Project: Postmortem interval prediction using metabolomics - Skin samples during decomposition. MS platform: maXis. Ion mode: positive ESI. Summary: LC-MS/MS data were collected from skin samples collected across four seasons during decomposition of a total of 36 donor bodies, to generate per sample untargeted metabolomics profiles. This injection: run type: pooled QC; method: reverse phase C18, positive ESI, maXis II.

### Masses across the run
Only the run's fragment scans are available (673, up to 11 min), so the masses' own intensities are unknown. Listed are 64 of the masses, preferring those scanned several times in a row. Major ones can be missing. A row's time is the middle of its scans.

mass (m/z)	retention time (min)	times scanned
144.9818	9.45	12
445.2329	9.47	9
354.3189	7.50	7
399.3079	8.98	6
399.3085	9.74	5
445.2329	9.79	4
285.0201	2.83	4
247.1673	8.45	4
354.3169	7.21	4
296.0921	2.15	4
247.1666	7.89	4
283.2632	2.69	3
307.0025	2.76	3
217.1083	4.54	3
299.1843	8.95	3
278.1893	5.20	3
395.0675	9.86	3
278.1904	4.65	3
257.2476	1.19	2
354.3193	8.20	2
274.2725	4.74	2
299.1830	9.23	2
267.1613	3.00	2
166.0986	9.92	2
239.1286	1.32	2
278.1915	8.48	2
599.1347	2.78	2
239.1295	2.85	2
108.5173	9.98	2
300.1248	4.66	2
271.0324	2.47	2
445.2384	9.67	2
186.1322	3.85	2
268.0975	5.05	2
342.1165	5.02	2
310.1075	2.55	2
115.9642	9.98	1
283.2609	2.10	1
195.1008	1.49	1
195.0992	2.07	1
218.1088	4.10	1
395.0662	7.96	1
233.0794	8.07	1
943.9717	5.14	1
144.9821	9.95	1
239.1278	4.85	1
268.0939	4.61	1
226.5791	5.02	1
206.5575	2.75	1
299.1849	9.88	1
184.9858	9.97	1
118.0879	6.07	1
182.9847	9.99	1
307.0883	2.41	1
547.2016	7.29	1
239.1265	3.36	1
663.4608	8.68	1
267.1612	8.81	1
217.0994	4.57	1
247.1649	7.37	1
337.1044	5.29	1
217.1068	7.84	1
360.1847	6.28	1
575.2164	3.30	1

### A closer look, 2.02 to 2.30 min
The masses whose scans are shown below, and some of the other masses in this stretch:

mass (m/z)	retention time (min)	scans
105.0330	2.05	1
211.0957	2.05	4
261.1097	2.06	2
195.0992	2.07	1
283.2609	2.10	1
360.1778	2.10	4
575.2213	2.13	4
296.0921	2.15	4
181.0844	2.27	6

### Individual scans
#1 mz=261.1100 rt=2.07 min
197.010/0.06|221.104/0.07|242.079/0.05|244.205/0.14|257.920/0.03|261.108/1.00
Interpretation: Best ion formula, uncertain: C13H18NaO4+. This ion alone may not settle the call.

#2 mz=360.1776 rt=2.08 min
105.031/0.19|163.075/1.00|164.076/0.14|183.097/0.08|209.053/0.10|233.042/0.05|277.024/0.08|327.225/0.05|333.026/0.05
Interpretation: Likely Di(propylene glycol) dibenzoate, CC(COCC(C)OC(=O)c1ccccc1)OC(=O)c1ccccc1 or a close isomer (C20H22O5, [M+NH4]+). Class: Benzene and substituted derivatives. A better scan would help confirm this.
Ranked candidates for C20H22O5 [M+NH4]+: Di(propylene glycol) dibenzoate, CC(COCC(C)OC(=O)c1ccccc1)OC(=O)c1ccccc1, p=0.46; 2-(2-benzoyloxypropoxy)propyl benzoate, CC(COC(=O)c1ccccc1)OCC(C)OC(=O)c1ccccc1, p=0.19; 2-(1-benzoyloxypropan-2-yloxy)propyl benzoate, CC(COC(=O)c1ccccc1)OC(C)COC(=O)c1ccccc1, p=0.09; 3-(3-benzoyloxypropoxy)propyl benzoate, O=C(OCCCOCCCOC(=O)c1ccccc1)c1ccccc1, p=0.08; not listed, p=0.18
Peak formulas, by exact mass: m/z 233.042 C12H9O5+ (C8H17N lost); m/z 163.075 C10H11O2+ (C10H15NO3 lost)

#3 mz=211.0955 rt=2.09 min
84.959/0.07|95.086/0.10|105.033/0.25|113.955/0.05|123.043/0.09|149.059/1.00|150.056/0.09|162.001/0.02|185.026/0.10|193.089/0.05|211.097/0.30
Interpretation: [M+H]+ of C11H14O4, probably 2-(2-Hydroxyethoxy)ethyl benzoate, O=C(OCCOCCO)c1ccccc1. Class: Benzene and substituted derivatives.
Ranked candidates for C11H14O4 [M+H]+: 2-(2-Hydroxyethoxy)ethyl benzoate, O=C(OCCOCCO)c1ccccc1, p=0.79; not listed, p=0.21
Peak formulas, by exact mass: m/z 211.097 C11H15O4+ precursor; m/z 149.059 C9H9O2+ (piece *CCOC(=O)c1ccccc1); m/z 123.043 C7H7O2+ (piece *OC(=O)c1ccccc1); m/z 105.033 C7H5O+ benzoyl; m/z 95.086 C7H11+ (C4H4O4 lost)

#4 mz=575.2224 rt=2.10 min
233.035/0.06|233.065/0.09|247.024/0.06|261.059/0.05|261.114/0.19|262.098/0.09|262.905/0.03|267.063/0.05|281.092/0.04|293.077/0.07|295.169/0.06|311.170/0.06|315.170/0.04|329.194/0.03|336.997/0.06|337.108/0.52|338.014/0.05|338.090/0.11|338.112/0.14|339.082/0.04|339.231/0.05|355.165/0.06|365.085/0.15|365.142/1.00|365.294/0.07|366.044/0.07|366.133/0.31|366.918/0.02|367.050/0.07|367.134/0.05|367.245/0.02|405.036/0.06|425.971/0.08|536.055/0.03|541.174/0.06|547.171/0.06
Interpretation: C31H36NaO9+; most likely C31H36O9 as [M+Na]+. No structure assigned. A better scan would help confirm this.
Peak formulas, by exact mass: m/z 365.142 C22H21O5+; m/z 355.165 C23H24NaO2+; m/z 339.082 C17H16NaO6+; m/z 315.170 C21H24NaO+; m/z 311.170 C13H27O8+; m/z 293.077 C16H14NaO4+; m/z 281.092 C19H14NaO+; m/z 261.114 C15H17O4+

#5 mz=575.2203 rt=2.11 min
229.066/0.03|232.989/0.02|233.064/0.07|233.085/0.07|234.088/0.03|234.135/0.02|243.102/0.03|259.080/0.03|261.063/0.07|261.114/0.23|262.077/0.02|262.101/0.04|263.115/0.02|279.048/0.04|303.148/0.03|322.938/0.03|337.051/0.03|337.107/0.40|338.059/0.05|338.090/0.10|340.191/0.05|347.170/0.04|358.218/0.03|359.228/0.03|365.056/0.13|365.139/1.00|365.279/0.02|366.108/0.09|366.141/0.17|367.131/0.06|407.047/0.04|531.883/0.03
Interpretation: C31H36NaO9+; most likely C31H36O9 as [M+Na]+. No structure assigned. A better scan would help confirm this.
Peak formulas, by exact mass: m/z 367.131 C23H20NaO3+; m/z 261.114 C15H17O4+; m/z 261.063 C10H13O8+

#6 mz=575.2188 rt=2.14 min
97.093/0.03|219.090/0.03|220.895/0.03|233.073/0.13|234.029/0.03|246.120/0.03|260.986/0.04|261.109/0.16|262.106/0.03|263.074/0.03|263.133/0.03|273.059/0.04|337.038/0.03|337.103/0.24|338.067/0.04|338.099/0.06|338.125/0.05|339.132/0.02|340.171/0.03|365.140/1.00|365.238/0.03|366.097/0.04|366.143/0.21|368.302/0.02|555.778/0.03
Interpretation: C31H36NaO9+; most likely C31H36O9 as [M+Na]+. No structure assigned.
Peak formulas, by exact mass: m/z 337.103 C18H18NaO5+; m/z 261.109 C13H18NaO4+

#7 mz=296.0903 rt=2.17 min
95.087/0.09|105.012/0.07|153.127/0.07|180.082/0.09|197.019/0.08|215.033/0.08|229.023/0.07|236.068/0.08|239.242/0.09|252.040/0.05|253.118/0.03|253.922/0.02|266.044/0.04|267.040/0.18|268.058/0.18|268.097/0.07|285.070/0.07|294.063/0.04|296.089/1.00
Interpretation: Neutral losses: CO to 268.097, C2H4 to 268.058, C2H4O2 to 236.068. Low-mass fragments fit 95.087 C7H11+.

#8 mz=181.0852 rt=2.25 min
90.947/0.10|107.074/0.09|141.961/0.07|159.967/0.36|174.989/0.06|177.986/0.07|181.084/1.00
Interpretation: Best ion formula, uncertain: C10H13O3+. A better scan would help confirm this.

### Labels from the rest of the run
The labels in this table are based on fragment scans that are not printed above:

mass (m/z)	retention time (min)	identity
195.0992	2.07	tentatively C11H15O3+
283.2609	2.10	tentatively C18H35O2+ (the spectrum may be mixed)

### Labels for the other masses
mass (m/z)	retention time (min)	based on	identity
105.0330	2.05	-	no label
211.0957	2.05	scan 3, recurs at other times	likely 2-(2-Hydroxyethoxy)ethyl benzoate, C11H14O4 [M+H]+, usually a lab contaminant (perhaps background, or a peak's tail)
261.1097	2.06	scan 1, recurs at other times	tentatively C13H18NaO4+ (perhaps background, or a peak's tail)
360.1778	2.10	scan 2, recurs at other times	likely Di(propylene glycol) dibenzoate or an isomer, C20H22O5 [M+NH4]+, usually a lab contaminant (perhaps background, or a peak's tail)
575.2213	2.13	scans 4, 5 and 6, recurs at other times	probably C31H36O9 [M+Na]+ (perhaps background, or a peak's tail)
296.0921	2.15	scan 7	no label
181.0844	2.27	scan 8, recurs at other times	tentatively C10H13O3+ (perhaps background, or a peak's tail)